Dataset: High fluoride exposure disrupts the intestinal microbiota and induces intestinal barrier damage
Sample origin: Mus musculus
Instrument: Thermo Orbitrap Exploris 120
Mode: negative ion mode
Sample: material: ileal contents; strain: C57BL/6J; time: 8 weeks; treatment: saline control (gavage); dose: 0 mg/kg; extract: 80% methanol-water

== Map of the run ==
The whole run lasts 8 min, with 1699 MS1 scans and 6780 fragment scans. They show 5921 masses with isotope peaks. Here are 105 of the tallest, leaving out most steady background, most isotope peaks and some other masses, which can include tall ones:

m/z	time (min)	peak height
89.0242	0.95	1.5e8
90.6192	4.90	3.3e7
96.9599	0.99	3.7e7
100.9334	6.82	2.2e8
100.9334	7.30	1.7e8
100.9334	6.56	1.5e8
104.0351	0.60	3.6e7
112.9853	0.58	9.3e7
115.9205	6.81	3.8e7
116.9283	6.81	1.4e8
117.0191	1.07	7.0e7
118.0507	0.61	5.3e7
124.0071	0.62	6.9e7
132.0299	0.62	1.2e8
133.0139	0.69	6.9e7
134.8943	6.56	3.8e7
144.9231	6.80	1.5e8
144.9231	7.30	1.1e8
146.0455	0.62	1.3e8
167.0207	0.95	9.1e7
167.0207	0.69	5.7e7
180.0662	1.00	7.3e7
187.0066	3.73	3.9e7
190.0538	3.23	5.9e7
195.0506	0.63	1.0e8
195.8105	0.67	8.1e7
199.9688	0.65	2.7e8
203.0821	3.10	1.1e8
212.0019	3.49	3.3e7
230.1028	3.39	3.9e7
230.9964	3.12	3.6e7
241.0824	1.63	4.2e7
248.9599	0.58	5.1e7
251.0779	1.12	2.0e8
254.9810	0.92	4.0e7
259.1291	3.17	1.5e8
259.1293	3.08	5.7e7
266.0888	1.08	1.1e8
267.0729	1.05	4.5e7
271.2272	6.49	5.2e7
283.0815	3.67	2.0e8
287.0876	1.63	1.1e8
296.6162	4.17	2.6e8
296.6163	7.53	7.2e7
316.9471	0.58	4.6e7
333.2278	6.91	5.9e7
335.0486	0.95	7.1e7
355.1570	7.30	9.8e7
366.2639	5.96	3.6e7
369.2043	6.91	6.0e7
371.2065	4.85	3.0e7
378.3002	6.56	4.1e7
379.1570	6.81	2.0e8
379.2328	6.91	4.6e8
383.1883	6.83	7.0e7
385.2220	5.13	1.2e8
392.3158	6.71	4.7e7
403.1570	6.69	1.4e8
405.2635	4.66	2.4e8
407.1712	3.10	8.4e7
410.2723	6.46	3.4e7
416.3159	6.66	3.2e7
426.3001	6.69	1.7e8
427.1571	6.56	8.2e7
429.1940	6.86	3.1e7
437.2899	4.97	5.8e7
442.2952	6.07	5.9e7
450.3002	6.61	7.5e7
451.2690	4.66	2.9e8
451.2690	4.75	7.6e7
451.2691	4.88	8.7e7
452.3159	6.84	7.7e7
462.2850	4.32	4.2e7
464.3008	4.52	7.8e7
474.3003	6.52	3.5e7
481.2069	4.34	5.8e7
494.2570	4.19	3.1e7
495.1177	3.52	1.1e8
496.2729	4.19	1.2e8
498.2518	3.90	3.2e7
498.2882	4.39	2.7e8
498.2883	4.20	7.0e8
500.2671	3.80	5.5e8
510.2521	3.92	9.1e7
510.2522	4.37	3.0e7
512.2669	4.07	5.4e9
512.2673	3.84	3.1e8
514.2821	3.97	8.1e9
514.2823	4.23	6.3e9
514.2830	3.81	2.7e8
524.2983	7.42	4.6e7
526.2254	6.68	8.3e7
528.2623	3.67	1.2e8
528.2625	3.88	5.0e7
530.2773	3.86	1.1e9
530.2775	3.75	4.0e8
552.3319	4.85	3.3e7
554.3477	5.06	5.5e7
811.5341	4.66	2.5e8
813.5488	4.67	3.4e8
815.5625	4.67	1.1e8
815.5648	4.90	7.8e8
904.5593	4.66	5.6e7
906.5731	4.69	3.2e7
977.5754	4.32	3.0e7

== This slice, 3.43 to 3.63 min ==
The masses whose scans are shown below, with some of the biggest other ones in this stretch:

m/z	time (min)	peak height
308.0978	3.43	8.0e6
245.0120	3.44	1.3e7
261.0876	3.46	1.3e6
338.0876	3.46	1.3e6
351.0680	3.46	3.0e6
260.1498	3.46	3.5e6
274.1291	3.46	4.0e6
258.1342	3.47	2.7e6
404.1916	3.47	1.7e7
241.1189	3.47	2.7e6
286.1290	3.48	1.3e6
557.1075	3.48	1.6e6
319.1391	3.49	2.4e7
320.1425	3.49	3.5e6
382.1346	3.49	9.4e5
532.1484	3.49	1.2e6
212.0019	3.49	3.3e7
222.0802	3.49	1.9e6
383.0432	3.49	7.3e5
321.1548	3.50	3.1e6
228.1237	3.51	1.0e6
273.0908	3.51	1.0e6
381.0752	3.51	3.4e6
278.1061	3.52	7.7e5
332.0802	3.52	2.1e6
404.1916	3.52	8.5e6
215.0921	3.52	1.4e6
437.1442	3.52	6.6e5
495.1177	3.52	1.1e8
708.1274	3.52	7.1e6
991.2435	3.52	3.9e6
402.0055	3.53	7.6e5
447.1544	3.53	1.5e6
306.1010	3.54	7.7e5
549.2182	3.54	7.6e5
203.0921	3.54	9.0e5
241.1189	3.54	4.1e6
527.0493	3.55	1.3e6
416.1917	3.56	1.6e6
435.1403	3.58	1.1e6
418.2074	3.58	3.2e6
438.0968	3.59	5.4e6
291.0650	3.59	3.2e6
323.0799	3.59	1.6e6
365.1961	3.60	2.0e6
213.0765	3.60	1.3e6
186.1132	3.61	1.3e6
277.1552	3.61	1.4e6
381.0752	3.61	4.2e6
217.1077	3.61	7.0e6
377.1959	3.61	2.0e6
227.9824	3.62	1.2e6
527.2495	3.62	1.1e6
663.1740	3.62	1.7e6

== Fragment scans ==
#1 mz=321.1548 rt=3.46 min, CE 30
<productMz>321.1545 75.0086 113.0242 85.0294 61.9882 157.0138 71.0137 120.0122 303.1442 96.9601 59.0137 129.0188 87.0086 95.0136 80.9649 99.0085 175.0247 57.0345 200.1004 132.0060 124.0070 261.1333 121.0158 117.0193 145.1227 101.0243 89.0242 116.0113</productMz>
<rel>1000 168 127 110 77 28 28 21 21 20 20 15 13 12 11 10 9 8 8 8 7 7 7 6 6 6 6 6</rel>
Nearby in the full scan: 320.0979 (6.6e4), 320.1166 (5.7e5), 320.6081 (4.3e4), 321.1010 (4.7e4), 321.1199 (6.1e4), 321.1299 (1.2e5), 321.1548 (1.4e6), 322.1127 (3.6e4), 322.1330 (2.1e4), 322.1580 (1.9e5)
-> Composition C14H25O8-; not identified further.
Peak assignments: 57.0345: C3H5O-; 59.0137: C2H3O2-; 71.0137: C3H3O2-; 75.0086: C2H3O3-; 85.0294: C4H5O2-; 87.0086: C3H3O3-; 95.0136: C5H3O2-; 99.0085: C4H3O3-; 113.0242: C5H5O3-; 129.0188: C5H5O4-; 157.0138: C6H5O5-; 175.0247: C6H7O6-; 261.1333: C12H21O6- loss of C2H4O2; 303.1442: C14H23O7- loss of H2O; 321.1545: C14H25O8- (precursor)

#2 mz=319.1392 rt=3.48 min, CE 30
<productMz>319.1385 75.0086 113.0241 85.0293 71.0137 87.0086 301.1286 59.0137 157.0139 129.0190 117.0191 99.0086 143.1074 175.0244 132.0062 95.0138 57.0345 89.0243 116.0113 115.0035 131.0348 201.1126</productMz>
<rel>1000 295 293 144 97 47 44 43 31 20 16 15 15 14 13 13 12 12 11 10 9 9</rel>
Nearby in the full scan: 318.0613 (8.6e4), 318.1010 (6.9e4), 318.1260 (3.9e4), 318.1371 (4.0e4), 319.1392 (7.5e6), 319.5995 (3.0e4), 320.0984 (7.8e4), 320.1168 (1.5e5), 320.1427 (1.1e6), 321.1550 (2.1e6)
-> Composition C14H23O8-; not identified further.
Peak assignments: 57.0345: C3H5O-; 59.0137: C2H3O2-; 71.0137: C3H3O2-; 75.0086: C2H3O3-; 85.0293: C4H5O2-; 87.0086: C3H3O3-; 95.0138: C5H3O2-; 99.0086: C4H3O3-; 113.0241: C5H5O3-; 117.0191: C4H5O4-; 129.0190: C5H5O4-; 143.1074: C8H15O2-; 157.0139: C6H5O5-; 175.0244: C6H7O6-; 301.1286: C14H21O7- loss of H2O; 319.1385: C14H23O8- (precursor)

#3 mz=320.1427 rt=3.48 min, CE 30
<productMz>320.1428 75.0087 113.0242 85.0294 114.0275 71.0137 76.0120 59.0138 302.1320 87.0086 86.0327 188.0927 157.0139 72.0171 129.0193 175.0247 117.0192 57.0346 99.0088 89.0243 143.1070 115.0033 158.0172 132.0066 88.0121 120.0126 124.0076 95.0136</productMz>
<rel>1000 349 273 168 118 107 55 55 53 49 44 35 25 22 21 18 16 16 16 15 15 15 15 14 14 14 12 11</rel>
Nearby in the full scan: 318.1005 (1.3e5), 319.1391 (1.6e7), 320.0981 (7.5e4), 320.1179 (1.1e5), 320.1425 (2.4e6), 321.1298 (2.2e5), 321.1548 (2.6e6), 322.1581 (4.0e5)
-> Ion C14H23O8-, likely [M-H]- of C14H24O8; structure open. The selected precursor is its M+1 isotope peak.

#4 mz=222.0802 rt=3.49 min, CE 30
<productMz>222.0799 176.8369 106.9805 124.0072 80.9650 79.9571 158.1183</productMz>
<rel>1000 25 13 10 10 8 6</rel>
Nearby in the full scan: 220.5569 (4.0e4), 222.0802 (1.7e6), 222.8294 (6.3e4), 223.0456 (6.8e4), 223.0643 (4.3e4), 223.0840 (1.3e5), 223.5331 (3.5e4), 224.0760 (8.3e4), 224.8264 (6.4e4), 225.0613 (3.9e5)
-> Ion C8H16NO4S-, likely [M-H]- of C8H17NO4S; structure open. A better scan would help confirm this.
Possible structures for C8H17NO4S [M-H]- (probability): hexanoyltaurine, CCCCCC(=O)NCCS(=O)(=O)O, p=0.12; something else, p=0.88
Peak assignments: 80.9650: HO3S-; 106.9805: C2H3O3S-; 124.0072: C2H6NO3S- loss of C6H10O; 158.1183: C8H16NO2- loss of O2S; 222.0799: C8H16NO4S- (precursor)

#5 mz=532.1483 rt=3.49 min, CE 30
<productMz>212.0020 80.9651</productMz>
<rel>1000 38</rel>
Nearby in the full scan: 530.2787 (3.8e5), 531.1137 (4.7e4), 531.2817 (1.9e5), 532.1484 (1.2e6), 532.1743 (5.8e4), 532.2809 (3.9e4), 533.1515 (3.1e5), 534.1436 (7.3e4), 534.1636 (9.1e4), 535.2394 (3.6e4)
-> Tentative formulas, best first: C22H30NO12S- 0.58. The first would be C22H31NO12S as [M-H]-.

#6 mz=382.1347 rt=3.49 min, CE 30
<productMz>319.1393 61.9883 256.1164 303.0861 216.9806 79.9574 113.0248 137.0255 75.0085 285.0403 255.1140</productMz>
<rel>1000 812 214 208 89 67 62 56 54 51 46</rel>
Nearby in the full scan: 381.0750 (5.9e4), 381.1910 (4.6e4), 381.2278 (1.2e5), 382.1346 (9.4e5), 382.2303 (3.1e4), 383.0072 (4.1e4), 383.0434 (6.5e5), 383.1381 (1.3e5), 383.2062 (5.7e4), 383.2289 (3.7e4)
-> Tentative composition C14H24NO11-.

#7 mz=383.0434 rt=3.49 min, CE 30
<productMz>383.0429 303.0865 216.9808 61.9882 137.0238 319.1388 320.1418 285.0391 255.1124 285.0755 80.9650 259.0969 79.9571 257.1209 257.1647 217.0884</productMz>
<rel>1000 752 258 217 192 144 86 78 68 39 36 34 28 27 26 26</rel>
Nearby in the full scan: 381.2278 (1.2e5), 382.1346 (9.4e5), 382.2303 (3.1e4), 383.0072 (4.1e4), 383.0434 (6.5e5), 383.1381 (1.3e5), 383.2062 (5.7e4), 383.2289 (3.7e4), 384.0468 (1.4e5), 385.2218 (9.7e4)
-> Composition C16H15O9S-; not identified further. Likely class: Flavonoids.
Peak assignments: 80.9650: HO3S-; 137.0238: C7H5O3-; 216.9808: C7H5O6S-; 259.0969: C15H15O4-; 285.0391: C15H9O6-; 285.0755: C16H13O5- loss of H2O4S; 303.0865: C16H15O6- loss of SO3; 383.0429: C16H15O9S- (precursor)

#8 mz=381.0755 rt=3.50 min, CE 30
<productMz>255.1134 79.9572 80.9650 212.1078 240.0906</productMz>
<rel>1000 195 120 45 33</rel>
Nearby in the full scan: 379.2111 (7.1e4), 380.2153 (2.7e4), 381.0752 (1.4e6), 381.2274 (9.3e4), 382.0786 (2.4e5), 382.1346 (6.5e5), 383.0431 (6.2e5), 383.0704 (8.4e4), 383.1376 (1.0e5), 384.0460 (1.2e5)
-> Formula C16H18N2O7S ([M-H]-), rings plus double bonds: 9. No structure assigned.
Peak assignments: 80.9650: HO3S-; 212.1078: C14H14NO-; 255.1134: C15H15N2O2-

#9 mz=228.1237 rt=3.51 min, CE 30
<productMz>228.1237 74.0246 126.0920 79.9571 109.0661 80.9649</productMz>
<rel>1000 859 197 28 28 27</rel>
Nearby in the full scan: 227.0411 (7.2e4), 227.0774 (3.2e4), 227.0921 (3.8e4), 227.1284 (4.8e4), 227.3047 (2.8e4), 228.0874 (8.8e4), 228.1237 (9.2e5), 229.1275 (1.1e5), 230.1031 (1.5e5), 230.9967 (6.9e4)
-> Ion C11H18NO4-, likely [M-H]- of C11H19NO4; structure open.
Possible structures for C11H19NO4 [M-H]- (probability): CC1(C)CC(C(=O)NCC(=O)O)C(C)(C)O1 (in silico), p=0.15; something else, p=0.85
Peak assignments: 74.0246: C2H4NO2-; 126.0920: C7H12NO-; 228.1237: C11H18NO4- (precursor)

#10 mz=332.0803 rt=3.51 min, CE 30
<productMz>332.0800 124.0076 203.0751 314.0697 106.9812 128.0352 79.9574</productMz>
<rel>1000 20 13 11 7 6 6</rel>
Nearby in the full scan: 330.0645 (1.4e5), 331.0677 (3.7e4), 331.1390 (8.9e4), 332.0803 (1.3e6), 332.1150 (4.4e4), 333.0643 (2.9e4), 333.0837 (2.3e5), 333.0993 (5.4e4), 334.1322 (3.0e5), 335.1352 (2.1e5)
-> Ion C13H18NO7S-, likely [M-H]- of C13H19NO7S; structure open.
Peak assignments: 106.9812: C2H3O3S-; 124.0076: C2H6NO3S-; 128.0352: C5H6NO3-; 203.0751: C9H15O3S-; 314.0697: C13H16NO6S- loss of H2O; 332.0800: C13H18NO7S- (precursor)

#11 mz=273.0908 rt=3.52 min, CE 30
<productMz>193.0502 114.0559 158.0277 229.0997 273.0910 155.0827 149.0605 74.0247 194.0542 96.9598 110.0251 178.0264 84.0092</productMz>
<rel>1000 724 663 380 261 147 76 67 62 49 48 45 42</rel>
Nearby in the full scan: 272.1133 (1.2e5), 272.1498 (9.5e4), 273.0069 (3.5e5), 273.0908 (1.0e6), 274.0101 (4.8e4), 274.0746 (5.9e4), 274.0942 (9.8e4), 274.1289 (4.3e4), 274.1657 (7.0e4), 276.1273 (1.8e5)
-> Tentative composition C11H17N2O4S-.
Peak assignments: 74.0247: C2H4NO2-; 84.0092: C3H2NO2-; 96.9598: HO4S-; 110.0251: C5H4NO2-; 114.0559: C5H8NO2-; 149.0605: C9H9O2-; 155.0827: C7H11N2O2-; 158.0277: C6H8NO2S-; 193.0502: C10H9O4-; 273.0910: C11H17N2O4S- (precursor)

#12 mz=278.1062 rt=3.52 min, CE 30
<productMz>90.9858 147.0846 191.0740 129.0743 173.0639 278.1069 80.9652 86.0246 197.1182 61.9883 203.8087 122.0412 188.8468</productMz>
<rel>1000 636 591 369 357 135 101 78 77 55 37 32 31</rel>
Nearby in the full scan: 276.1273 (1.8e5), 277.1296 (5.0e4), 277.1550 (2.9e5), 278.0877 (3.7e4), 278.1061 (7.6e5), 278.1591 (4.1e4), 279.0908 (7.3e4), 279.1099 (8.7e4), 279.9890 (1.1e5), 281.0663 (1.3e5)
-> Ion C11H20NO5S-, likely [M-H]- of C11H21NO5S; structure open. Likely class: Carboxylic acids and derivatives.
Possible structures for C11H21NO5S [M-H]- (probability): CCCCCC(O)C(SCC(N)C(=O)O)C(=O)O (in silico), p=0.18; something else, p=0.82
Peak assignments: 80.9652: HO3S-; 86.0246: C3H4NO2-; 90.9858: C2H3O2S-; 129.0743: C7H13S-; 147.0846: C7H15OS-; 173.0639: C8H13O2S-; 191.0740: C8H15O3S- loss of C3H5NO2; 197.1182: C11H17O3- loss of H3NO2S; 278.1069: C11H20NO5S- (precursor)

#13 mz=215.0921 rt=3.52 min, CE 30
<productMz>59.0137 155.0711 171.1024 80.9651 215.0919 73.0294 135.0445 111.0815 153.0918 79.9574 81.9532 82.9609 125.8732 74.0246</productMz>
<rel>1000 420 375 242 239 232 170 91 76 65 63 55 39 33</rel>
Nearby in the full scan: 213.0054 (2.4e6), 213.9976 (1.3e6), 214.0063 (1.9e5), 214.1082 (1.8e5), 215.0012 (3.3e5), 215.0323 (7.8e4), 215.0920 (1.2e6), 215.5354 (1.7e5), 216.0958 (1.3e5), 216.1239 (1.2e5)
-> Composition C10H15O5-; not identified further.
Peak assignments: 59.0137: C2H3O2-; 73.0294: C3H5O2-; 111.0815: C7H11O-; 135.0445: C8H7O2-; 153.0918: C9H13O2- loss of CH2O3; 155.0711: C8H11O3- loss of C2H4O2; 171.1024: C9H15O3- loss of CO2; 215.0919: C10H15O5- (precursor)

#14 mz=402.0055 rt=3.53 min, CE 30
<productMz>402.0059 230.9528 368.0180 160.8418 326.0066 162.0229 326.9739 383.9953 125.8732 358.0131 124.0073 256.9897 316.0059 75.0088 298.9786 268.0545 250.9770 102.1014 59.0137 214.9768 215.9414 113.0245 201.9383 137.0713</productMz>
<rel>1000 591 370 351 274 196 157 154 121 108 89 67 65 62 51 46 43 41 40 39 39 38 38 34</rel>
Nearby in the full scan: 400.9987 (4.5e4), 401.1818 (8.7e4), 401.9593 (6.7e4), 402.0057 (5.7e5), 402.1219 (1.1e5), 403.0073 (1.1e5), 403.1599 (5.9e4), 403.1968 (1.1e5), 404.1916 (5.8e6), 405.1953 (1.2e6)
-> Precursor loses H2O to 383.9953, H2S to 368.0180, C2H5NO2 to 326.9739, C3H2O3 to 316.0059.

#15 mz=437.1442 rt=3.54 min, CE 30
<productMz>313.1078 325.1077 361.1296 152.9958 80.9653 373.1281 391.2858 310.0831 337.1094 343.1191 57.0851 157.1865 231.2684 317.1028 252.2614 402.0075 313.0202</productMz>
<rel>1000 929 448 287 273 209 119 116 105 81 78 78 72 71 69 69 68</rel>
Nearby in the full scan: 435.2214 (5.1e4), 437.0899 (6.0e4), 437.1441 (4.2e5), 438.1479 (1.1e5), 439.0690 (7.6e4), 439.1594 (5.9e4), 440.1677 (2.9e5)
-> Composition C21H25O10-; not identified further.
Peak assignments: 310.0831: C18H14O5-•; 313.0202: C12H9O10-; 313.1078: C18H17O5-; 317.1028: C17H17O6-; 325.1077: C19H17O5-; 361.1296: C19H21O7- loss of C2H4O3; 373.1281: C20H21O7- loss of CH2O2 + H2O

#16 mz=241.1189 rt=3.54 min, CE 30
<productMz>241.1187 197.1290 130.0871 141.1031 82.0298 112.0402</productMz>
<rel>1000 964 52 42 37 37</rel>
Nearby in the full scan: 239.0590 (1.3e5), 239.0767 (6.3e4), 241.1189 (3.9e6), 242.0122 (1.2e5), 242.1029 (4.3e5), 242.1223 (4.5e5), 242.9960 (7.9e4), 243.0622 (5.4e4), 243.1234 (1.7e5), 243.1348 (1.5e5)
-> Composition C11H17N2O4-; not identified further.
Peak assignments: 130.0871: C6H12NO2-; 141.1031: C7H13N2O-; 197.1290: C10H17N2O2- loss of CO2; 241.1187: C11H17N2O4- (precursor)

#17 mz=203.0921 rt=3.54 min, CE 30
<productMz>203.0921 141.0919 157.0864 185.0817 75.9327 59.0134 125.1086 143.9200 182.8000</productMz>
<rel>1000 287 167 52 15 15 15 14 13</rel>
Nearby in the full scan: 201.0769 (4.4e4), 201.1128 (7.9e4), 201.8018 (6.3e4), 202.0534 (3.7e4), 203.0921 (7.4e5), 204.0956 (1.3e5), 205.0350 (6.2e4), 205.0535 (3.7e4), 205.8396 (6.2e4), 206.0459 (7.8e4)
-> Composition C9H15O5-; not identified further.
Peak assignments: 59.0134: C2H3O2-; 141.0919: C8H13O2- loss of CH2O3; 157.0864: C8H13O3- loss of CH2O2; 185.0817: C9H13O4- loss of H2O; 203.0921: C9H15O5- (precursor)

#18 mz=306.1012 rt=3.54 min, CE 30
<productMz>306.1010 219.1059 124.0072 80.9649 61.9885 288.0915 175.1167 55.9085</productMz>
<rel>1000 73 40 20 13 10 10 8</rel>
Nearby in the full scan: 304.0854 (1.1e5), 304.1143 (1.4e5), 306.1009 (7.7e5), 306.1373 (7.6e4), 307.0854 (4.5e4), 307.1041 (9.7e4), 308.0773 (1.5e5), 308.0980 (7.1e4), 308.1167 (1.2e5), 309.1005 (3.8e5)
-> Composition C12H20NO6S-; not identified further.
Peak assignments: 80.9649: HO3S-; 124.0072: C2H6NO3S-; 175.1167: C9H19OS-; 219.1059: C10H19O3S- loss of C2HNO3; 288.0915: C12H18NO5S- loss of H2O; 306.1010: C12H20NO6S- (precursor)

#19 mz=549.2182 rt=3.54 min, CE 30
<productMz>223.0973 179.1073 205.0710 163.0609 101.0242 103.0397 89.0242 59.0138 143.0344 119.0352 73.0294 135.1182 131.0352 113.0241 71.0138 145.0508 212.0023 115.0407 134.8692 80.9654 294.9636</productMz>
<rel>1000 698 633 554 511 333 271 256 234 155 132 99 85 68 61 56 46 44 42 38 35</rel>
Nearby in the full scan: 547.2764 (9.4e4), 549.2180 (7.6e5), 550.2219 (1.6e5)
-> Composition C24H37O14-; not identified further.
Peak assignments: 59.0138: C2H3O2-; 71.0138: C3H3O2-; 73.0294: C3H5O2-; 89.0242: C3H5O3-; 101.0242: C4H5O3-; 103.0397: C4H7O3-; 113.0241: C5H5O3-; 115.0407: C5H7O3-; 119.0352: C4H7O4-; 131.0352: C5H7O4-; 135.1182: C10H15-; 143.0344: C6H7O4-; 145.0508: C6H9O4-; 163.0609: C6H11O5-; 179.1073: C11H15O2-; 205.0710: C8H13O6-; 223.0973: C12H15O4-

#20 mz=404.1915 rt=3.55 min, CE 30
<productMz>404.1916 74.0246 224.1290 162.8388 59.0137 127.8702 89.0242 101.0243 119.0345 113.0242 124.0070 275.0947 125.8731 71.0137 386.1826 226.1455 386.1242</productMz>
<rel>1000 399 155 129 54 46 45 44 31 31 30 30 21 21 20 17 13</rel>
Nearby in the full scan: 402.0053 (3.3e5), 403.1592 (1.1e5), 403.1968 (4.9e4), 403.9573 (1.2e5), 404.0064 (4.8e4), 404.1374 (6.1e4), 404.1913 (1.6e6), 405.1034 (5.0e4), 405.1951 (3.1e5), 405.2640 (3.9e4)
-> Ion C18H30NO9-, likely [M-H]- of C18H31NO9; structure open.
Peak assignments: 59.0137: C2H3O2-; 71.0137: C3H3O2-; 74.0246: C2H4NO2-; 89.0242: C3H5O3-; 101.0243: C4H5O3-; 113.0242: C5H5O3-; 119.0345: C4H7O4-; 224.1290: C12H18NO3-; 404.1916: C18H30NO9- (precursor)

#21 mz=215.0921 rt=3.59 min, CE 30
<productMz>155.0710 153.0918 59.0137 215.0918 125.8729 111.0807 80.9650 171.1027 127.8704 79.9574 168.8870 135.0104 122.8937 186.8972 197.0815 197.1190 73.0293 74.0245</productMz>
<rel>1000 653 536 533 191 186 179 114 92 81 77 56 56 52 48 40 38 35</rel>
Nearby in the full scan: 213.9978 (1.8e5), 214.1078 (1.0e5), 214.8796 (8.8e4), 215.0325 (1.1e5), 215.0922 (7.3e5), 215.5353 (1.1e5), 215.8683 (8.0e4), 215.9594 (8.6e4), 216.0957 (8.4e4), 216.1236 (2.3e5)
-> Composition C10H15O5-; not identified further.
Peak assignments: 59.0137: C2H3O2-; 111.0807: C7H11O-; 153.0918: C9H13O2- loss of CH2O3; 155.0710: C8H11O3- loss of C2H4O2; 171.1027: C9H15O3- loss of CO2; 197.0815: C10H13O4- loss of H2O; 215.0918: C10H15O5- (precursor)

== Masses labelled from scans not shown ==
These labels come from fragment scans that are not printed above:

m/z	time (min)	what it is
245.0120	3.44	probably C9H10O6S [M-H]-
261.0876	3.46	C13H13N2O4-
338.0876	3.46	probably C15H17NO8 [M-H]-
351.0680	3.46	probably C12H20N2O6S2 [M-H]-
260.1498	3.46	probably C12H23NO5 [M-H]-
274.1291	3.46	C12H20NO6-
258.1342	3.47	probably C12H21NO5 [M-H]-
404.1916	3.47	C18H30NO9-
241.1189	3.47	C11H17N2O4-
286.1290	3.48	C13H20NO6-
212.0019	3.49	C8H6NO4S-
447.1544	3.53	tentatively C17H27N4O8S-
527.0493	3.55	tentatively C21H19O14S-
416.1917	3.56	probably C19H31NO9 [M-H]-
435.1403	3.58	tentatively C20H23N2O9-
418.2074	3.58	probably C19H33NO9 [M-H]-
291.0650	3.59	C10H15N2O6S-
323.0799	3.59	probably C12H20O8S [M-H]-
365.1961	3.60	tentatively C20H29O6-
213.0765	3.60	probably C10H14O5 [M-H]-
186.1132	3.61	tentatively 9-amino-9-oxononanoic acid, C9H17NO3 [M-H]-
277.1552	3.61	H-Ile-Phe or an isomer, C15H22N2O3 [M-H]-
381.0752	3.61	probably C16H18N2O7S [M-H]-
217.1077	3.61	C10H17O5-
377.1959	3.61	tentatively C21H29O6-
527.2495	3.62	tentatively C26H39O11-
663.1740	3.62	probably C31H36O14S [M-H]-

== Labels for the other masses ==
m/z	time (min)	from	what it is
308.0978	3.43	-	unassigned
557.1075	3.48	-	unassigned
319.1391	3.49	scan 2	C14H23O8-
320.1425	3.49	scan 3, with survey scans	probably an isotope peak of 319.1391
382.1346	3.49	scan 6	tentatively C14H24NO11-
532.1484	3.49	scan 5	unassigned
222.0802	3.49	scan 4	probably C8H17NO4S [M-H]-
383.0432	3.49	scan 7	C16H15O9S-
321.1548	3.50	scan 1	C14H25O8-
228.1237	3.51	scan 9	probably C11H19NO4 [M-H]-
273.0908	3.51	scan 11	tentatively C11H17N2O4S-
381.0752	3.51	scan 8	probably C16H18N2O7S [M-H]-
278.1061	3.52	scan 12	probably C11H21NO5S [M-H]-
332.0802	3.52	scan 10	probably C13H19NO7S [M-H]-
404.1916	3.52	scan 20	probably C18H31NO9 [M-H]-
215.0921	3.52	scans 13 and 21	C10H15O5-
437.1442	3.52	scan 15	C21H25O10-
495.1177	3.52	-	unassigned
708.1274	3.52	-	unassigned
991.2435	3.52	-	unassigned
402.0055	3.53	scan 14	unassigned
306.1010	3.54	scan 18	C12H20NO6S-
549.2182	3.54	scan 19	C24H37O14-
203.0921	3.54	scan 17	C9H15O5-
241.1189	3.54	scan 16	C11H17N2O4-
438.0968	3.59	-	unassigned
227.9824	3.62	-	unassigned